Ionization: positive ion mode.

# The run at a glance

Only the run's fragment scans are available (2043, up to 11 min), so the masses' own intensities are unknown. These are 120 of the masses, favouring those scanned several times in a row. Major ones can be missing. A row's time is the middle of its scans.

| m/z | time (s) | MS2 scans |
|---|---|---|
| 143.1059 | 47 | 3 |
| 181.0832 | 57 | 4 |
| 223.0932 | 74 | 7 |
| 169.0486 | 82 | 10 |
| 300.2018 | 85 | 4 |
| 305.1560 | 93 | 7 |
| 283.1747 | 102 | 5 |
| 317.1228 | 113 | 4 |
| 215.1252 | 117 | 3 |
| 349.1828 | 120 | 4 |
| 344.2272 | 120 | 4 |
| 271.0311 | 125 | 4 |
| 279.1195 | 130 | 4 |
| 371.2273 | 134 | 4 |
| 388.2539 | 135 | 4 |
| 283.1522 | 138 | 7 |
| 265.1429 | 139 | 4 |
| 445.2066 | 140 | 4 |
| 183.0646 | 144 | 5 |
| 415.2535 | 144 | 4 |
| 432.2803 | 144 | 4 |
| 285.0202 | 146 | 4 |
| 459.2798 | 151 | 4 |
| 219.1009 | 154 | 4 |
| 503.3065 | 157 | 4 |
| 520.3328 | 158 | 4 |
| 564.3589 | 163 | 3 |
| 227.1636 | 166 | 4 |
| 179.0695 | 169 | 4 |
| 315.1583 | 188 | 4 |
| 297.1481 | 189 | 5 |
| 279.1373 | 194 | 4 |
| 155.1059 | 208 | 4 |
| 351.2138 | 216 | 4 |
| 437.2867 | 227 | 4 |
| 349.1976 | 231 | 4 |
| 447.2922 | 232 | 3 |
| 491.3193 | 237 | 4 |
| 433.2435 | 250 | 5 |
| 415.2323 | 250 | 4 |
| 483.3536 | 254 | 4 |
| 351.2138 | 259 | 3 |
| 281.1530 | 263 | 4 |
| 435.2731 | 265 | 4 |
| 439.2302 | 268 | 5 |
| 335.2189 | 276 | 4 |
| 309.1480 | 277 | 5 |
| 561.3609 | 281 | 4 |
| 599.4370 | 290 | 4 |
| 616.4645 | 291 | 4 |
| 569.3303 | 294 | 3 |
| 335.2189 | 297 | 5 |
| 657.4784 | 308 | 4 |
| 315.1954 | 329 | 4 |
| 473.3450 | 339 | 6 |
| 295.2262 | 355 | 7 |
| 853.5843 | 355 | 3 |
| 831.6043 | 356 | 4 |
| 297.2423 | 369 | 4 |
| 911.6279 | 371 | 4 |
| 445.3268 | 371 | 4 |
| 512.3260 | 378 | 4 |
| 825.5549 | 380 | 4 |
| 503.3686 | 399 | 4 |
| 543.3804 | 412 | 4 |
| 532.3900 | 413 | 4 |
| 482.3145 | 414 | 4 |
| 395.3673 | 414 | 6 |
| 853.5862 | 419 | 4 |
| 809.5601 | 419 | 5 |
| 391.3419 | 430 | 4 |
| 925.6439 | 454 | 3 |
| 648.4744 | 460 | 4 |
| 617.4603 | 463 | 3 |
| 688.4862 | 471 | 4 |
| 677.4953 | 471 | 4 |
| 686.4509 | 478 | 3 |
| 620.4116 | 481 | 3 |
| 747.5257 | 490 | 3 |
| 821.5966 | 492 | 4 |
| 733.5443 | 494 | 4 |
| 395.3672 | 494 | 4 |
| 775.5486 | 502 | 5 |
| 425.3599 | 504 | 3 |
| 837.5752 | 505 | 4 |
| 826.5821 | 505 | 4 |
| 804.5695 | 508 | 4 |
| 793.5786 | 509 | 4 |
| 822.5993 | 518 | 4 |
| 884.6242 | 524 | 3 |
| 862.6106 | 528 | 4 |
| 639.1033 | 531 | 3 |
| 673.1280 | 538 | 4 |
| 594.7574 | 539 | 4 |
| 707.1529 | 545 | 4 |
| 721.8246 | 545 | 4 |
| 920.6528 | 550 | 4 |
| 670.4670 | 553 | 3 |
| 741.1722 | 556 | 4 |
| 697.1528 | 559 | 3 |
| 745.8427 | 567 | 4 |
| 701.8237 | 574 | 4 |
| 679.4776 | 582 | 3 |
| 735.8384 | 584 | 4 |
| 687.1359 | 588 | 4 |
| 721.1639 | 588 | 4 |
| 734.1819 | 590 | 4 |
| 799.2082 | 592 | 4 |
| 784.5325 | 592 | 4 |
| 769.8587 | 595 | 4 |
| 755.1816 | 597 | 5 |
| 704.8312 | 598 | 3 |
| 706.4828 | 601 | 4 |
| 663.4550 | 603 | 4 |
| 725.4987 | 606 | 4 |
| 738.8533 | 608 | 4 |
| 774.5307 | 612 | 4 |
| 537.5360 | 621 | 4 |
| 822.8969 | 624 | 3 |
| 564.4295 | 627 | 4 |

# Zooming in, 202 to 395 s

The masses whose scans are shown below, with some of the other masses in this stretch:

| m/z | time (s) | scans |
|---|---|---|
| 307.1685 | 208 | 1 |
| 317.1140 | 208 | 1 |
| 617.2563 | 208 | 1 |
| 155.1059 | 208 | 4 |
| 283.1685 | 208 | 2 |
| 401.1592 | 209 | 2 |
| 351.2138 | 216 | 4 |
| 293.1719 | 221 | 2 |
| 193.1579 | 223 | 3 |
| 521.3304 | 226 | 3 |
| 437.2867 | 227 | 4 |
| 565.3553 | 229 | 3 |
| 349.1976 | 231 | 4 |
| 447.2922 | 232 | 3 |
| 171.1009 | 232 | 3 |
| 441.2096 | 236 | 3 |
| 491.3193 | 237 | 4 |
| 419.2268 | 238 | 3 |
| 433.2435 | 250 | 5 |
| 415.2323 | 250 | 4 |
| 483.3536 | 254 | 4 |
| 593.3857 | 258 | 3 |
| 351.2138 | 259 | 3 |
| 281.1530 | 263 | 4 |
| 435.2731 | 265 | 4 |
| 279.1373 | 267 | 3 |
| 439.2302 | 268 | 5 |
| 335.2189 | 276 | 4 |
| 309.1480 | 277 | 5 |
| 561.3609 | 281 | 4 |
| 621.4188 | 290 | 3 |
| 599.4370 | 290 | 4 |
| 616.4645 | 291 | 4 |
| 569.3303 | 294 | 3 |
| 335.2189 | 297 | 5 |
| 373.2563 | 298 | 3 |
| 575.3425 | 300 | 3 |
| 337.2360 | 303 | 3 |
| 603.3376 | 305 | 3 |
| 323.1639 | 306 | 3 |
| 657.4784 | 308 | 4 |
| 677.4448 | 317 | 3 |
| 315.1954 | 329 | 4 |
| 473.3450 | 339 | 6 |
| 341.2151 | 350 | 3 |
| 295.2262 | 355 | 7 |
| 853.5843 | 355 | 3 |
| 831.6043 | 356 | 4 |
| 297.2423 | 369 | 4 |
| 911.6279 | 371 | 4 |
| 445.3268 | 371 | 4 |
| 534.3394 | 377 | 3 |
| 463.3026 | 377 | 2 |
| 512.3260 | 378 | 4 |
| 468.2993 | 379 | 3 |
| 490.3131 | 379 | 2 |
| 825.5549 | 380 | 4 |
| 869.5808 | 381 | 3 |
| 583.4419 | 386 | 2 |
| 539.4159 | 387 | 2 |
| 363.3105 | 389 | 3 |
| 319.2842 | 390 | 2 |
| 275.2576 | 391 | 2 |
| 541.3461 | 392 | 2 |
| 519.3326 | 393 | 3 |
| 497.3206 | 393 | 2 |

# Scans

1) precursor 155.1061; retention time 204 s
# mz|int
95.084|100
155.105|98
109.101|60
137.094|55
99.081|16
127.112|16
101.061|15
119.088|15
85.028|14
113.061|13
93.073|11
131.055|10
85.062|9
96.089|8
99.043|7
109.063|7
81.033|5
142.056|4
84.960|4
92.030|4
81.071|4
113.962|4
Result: Ion formula C9H15O2+; adduct and structure open. This scan alone may not settle the call.

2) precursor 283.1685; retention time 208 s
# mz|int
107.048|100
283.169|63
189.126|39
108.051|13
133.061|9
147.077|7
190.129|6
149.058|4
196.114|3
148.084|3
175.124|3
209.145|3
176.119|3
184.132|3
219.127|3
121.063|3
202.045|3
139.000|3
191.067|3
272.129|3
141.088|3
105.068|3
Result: Tentative composition C19H23O2+. This scan alone may not settle the call.
Peak formulas, by exact mass:
283.169 = C19H23O2+ (precursor)
189.126 = C13H17O+ (loss of C6H6O)
107.048 = C7H7O+ (loss of C12H16O)

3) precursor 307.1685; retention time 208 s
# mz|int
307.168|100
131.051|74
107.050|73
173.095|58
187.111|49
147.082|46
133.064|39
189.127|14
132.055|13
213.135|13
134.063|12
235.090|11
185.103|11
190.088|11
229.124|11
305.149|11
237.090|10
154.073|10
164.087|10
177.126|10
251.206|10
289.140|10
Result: Ion formula C21H23O2+; adduct and structure open. Possibly formed in the source.

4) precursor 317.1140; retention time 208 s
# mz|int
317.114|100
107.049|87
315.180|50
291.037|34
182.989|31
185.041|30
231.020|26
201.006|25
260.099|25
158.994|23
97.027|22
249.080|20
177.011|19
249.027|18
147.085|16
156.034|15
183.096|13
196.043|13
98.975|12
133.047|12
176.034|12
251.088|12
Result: Tentative composition C19H18NaO3+. Another ion of the same compound would help confirm this. Some main peaks are unassigned, so the spectrum may be mixed.

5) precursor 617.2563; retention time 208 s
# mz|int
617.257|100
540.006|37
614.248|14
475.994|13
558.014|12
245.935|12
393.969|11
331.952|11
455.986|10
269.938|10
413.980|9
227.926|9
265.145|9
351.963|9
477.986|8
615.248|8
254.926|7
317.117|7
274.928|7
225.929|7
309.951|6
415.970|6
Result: Tentative composition C30H42NaO12+. This scan alone may not settle the call. Some main peaks are unassigned, so the spectrum may be mixed.

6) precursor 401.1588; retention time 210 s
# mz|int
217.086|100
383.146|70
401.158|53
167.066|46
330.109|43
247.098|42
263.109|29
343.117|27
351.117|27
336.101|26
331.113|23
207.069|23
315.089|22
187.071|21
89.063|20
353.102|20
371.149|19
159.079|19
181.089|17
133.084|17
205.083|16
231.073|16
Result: Ion formula C22H25O7+; adduct and structure open.

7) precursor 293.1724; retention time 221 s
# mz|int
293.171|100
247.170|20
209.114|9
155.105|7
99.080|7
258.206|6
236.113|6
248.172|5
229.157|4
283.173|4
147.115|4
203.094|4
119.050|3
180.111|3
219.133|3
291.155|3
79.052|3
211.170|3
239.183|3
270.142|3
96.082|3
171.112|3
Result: Tentative composition C15H26NaO4+. This scan alone may not settle the call.

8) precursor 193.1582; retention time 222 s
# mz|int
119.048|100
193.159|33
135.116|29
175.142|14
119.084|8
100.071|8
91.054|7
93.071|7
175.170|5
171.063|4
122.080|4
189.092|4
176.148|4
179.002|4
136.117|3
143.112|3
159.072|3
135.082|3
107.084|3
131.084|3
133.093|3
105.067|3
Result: Ion formula C13H21O+; adduct and structure open. This scan alone may not settle the call.

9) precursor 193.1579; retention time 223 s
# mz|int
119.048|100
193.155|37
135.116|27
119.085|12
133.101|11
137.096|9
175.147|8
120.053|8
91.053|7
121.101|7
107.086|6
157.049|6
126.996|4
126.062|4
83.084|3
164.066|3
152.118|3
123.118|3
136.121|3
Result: Tentative composition C13H21O+.

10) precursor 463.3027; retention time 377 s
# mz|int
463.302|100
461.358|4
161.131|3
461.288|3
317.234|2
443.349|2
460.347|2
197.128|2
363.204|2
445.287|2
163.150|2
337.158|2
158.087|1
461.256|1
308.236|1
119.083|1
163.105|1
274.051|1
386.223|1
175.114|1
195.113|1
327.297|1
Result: Tentative composition C25H44NaO6+. Another ion of the same compound would help confirm this.

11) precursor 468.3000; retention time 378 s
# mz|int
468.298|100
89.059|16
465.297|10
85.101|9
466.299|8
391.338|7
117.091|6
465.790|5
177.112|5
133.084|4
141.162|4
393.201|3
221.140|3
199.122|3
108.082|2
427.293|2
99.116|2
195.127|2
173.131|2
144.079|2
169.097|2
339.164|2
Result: Fragments with one fitting formula: 117.091 C6H13O2+, 99.116 C7H15+, 89.059 C4H9O2+, 85.101 C6H13+.

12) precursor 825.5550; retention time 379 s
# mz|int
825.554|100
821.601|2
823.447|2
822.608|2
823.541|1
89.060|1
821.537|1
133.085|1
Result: Tentative composition C40H82NaO15+. Another ion of the same compound would help confirm this.

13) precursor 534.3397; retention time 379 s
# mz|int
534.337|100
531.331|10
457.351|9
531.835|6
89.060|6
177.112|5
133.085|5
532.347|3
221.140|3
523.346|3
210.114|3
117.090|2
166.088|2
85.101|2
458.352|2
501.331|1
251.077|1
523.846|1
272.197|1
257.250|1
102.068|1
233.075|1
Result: Fragments with one fitting formula: 89.060 C4H9O2+, 85.101 C6H13+.

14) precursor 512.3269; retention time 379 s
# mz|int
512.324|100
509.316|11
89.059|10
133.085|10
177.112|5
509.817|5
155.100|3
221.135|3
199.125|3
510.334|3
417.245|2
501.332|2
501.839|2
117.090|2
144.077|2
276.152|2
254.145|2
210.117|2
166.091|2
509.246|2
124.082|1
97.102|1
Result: Fragments with one fitting formula: 97.102 C7H13+, 89.059 C4H9O2+.

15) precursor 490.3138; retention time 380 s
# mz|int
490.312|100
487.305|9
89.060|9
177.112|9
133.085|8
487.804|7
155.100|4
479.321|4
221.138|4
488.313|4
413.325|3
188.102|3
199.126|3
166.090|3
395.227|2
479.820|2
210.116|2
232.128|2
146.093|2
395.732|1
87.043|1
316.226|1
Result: Fragments with one fitting formula: 89.060 C4H9O2+, 87.043 C4H7O2+.

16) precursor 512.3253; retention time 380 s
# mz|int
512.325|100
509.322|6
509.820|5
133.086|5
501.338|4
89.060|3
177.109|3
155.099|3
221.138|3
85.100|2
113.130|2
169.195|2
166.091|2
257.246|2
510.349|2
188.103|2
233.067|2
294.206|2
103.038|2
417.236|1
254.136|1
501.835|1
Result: Fragments with one fitting formula: 169.195 C12H25+, 133.086 C6H13O3+, 103.038 C4H7O3+, 89.060 C4H9O2+.

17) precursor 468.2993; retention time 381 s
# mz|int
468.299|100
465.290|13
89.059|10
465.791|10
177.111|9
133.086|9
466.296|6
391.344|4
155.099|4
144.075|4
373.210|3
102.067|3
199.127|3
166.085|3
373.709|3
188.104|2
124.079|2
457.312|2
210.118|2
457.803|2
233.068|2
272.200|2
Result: Fragments with one fitting formula: 133.086 C6H13O3+, 89.059 C4H9O2+.

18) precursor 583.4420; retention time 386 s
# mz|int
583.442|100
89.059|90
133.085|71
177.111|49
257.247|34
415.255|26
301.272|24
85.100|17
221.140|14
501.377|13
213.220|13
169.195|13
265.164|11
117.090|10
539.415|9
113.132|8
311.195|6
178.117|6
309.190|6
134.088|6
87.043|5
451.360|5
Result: [M+H]+ of C30H62O10; a weak lead is Polidocanol, CCCCCCCCCCCCOCCOCCOCCOCCOCCOCCOCCOCCOCCO or something close to it.
Peak formulas, by exact mass:
583.442 = C30H63O10+ (precursor)
539.415 = C28H59O9+ (loss of C2H4O)
501.377 = C28H53O7+
451.360 = C24H51O7+ (loss of C6H12O3)
309.190 = C14H29O7+
301.272 = C18H37O3+
265.164 = C12H25O6+
257.247 = C16H33O2+
213.220 = C14H29O+
177.111 = C8H17O4+
169.195 = C12H25+
133.085 = C6H13O3+
117.090 = C6H13O2+
113.132 = C8H17+
89.059 = C4H9O2+
87.043 = C4H7O2+
85.100 = C6H13+

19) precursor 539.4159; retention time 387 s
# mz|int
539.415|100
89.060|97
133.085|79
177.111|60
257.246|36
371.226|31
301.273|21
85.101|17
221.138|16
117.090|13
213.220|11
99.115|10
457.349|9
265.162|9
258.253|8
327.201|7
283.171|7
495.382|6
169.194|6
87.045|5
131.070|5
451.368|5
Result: [M+H]+ of C28H58O9; a weak lead is Octaethylene glycol monododecyl ether, CCCCCCCCCCCCOCCOCCOCCOCCOCCOCCOCCOCCO or something close to it.
Peak formulas, by exact mass:
539.415 = C28H59O9+ (precursor)
457.349 = C26H49O6+
371.226 = C16H35O9+ (loss of C12H24)
327.201 = C14H31O8+
301.273 = C18H37O3+
257.246 = C16H33O2+
221.138 = C10H21O5+
213.220 = C14H29O+
177.111 = C8H17O4+
169.194 = C12H25+
133.085 = C6H13O3+
131.070 = C6H11O3+
117.090 = C6H13O2+
89.060 = C4H9O2+
87.045 = C4H7O2+
85.101 = C6H13+

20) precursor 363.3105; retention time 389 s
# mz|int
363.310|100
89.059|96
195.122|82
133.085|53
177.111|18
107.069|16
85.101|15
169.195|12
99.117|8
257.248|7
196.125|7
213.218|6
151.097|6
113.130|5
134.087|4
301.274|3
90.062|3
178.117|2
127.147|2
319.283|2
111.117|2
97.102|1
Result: [M+H]+ of C20H42O5; a weak lead is 3,6,9,12-Tetraoxatetracosan-1-ol, CCCCCCCCCCCCOCCOCCOCCOCCO or something close to it.
Peak formulas, by exact mass:
363.310 = C20H43O5+ (precursor)
195.122 = C8H19O5+ (loss of C12H24)
169.195 = C12H25+ (loss of C8H18O5)
107.069 = C4H11O3+
99.117 = C7H15+
85.101 = C6H13+
Ranked candidates for C20H42O5 [M+H]+:
3,6,9,12-Tetraoxatetracosan-1-ol, CCCCCCCCCCCCOCCOCCOCCOCCO (41%)
none of these (59%)

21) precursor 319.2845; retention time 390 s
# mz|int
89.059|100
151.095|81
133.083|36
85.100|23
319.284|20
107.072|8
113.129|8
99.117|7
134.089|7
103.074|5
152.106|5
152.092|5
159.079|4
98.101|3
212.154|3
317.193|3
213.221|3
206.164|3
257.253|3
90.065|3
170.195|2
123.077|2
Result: Likely formula C18H38O4 ([M+H]+, ion C18H39O4+). This scan alone may not settle the call.
Peak formulas, by exact mass:
319.284 = C18H39O4+ (precursor)
99.117 = C7H15+
85.100 = C6H13+

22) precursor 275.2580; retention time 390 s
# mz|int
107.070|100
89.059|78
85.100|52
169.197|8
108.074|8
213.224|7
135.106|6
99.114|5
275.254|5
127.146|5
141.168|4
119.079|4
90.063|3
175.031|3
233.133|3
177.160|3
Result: Likely formula C16H34O3 ([M+H]+, ion C16H35O3+). This scan alone may not settle the call.
Peak formulas, by exact mass:
275.254 = C16H35O3+ (precursor)
107.070 = C4H11O3+ (loss of C12H24)
Ranked candidates for C16H34O3 [M+H]+:
2-(2-dodecoxyethoxy)ethanol, CCCCCCCCCCCCOCCOCCO (31%)
none of these (69%)

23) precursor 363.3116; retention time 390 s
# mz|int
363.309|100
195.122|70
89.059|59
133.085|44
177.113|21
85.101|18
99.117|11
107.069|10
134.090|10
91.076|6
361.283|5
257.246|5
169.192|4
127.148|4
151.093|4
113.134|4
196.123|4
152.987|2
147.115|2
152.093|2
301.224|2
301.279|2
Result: [M+H]+ of C20H42O5; a weak lead is 3,6,9,12-Tetraoxatetracosan-1-ol, CCCCCCCCCCCCOCCOCCOCCOCCO or something close to it.
Peak formulas, by exact mass:
363.309 = C20H43O5+ (precursor)
257.246 = C16H33O2+ (loss of C4H10O3)
195.122 = C8H19O5+ (loss of C12H24)
127.148 = C9H19+
107.069 = C4H11O3+
99.117 = C7H15+
85.101 = C6H13+
Ranked candidates for C20H42O5 [M+H]+:
3,6,9,12-Tetraoxatetracosan-1-ol, CCCCCCCCCCCCOCCOCCOCCOCCO (40%)
none of these (60%)

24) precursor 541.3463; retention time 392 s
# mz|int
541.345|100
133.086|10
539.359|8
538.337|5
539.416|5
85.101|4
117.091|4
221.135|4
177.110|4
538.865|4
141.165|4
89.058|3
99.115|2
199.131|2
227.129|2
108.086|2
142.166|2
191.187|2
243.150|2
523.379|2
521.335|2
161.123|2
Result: Fragments with one fitting formula: 117.091 C6H13O2+, 85.101 C6H13+.

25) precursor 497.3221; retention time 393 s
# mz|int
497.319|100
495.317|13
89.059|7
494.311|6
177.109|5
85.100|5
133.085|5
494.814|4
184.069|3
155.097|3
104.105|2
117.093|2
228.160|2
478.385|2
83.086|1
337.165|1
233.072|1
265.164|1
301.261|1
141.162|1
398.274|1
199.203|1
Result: Fragments with one fitting formula: 89.059 C4H9O2+, 85.100 C6H13+.

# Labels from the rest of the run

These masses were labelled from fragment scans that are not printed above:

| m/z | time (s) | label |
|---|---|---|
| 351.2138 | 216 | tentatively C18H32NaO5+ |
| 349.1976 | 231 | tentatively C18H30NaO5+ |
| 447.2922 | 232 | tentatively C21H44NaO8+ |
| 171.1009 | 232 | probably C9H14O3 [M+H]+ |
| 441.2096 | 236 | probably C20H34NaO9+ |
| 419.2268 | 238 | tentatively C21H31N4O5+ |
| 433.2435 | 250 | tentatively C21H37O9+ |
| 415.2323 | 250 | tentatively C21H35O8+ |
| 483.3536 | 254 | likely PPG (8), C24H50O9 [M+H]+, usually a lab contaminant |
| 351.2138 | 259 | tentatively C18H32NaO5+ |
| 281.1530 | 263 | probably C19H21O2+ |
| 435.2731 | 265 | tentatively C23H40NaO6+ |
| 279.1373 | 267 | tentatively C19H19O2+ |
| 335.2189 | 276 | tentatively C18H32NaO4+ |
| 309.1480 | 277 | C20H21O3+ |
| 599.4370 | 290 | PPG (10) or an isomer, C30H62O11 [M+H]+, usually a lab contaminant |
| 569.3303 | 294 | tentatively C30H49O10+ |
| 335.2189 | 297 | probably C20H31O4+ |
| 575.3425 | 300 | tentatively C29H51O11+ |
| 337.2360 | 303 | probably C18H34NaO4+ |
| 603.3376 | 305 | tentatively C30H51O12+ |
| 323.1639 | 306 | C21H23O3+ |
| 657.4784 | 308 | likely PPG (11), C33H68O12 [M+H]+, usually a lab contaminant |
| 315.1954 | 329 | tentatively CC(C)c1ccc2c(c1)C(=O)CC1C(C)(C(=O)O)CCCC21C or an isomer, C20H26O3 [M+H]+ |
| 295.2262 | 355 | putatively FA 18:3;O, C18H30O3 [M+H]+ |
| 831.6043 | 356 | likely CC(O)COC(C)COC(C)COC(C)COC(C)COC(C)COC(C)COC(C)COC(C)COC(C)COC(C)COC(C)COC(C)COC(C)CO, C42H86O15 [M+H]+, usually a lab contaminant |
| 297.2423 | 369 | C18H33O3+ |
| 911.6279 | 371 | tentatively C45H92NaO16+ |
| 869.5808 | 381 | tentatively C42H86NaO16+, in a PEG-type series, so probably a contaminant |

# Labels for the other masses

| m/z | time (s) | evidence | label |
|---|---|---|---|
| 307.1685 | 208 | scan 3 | probably C21H23O2+ |
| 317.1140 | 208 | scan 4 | tentatively C19H18NaO3+ (the spectrum may be mixed) |
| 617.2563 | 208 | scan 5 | tentatively C30H42NaO12+ (the spectrum may be mixed) |
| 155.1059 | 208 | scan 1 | probably C9H15O2+ |
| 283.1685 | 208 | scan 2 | tentatively C19H23O2+ |
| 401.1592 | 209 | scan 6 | probably C22H25O7+ |
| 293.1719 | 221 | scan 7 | tentatively C15H26NaO4+ |
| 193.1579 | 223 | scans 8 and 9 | probably C13H21O+ |
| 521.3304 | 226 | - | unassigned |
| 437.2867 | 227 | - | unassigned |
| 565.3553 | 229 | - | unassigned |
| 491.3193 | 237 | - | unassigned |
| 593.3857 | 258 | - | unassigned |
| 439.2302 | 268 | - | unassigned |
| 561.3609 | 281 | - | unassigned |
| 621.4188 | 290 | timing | probably [M+Na]+ of the molecule that gives 599.4370 (PPG (10) or an isomer), usually a lab contaminant |
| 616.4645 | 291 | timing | probably [M+NH4]+ of the molecule that gives 599.4370 (PPG (10) or an isomer), usually a lab contaminant |
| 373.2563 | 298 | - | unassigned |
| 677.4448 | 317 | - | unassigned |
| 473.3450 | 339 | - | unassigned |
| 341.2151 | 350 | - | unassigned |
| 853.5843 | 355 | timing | probably [M+Na]+ of the molecule that gives 831.6043 (C42H86O15), usually a lab contaminant |
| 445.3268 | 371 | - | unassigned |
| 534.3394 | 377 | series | probably a PEG-type polymer or detergent, in a series 44.026 Da apart in neutral mass |
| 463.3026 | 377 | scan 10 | tentatively C25H44NaO6+ |
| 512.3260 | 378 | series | probably a PEG-type polymer or detergent, in a series 44.026 Da apart in neutral mass |
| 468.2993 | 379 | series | probably a PEG-type polymer or detergent, in a series 44.026 Da apart in neutral mass |
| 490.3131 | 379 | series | probably a PEG-type polymer or detergent, in a series 44.026 Da apart in neutral mass |
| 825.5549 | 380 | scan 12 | tentatively C40H82NaO15+, in a PEG-type series, so probably a contaminant |
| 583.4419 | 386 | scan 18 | tentatively Polidocanol or an isomer, C30H62O10 [M+H]+, usually a lab contaminant |
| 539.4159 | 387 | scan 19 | tentatively Octaethylene glycol monododecyl ether or an isomer, C28H58O9 [M+H]+, usually a lab contaminant |
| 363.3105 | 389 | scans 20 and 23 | tentatively 3,6,9,12-Tetraoxatetracosan-1-ol or an isomer, C20H42O5 [M+H]+, usually a lab contaminant |
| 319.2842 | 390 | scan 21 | probably C18H38O4 [M+H]+, in a PEG-type series, so probably a contaminant |
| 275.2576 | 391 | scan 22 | probably C16H34O3 [M+H]+, in a PEG-type series, so probably a contaminant |
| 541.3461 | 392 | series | probably a PEG-type polymer or detergent, in a series 44.026 Da apart in neutral mass |
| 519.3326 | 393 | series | probably a PEG-type polymer or detergent, in a series 44.026 Da apart in neutral mass |
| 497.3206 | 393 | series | probably a PEG-type polymer or detergent, in a series 44.026 Da apart in neutral mass |

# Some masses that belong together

- At 290 s, 3 masses probably come from one molecule, PPG (10) or an isomer (C30H62O11), usually a lab contaminant: 599.4370 [M+H]+, 621.4188 [M+Na]+ and 616.4645 [M+NH4]+.
- At 356 s, 2 masses probably come from one molecule, likely CC(O)COC(C)COC(C)COC(C)COC(C)COC(C)COC(C)COC(C)COC(C)COC(C)COC(C)COC(C)COC(C)COC(C)CO (C42H86O15), usually a lab contaminant: 831.6043 [M+H]+ and 853.5843 [M+Na]+.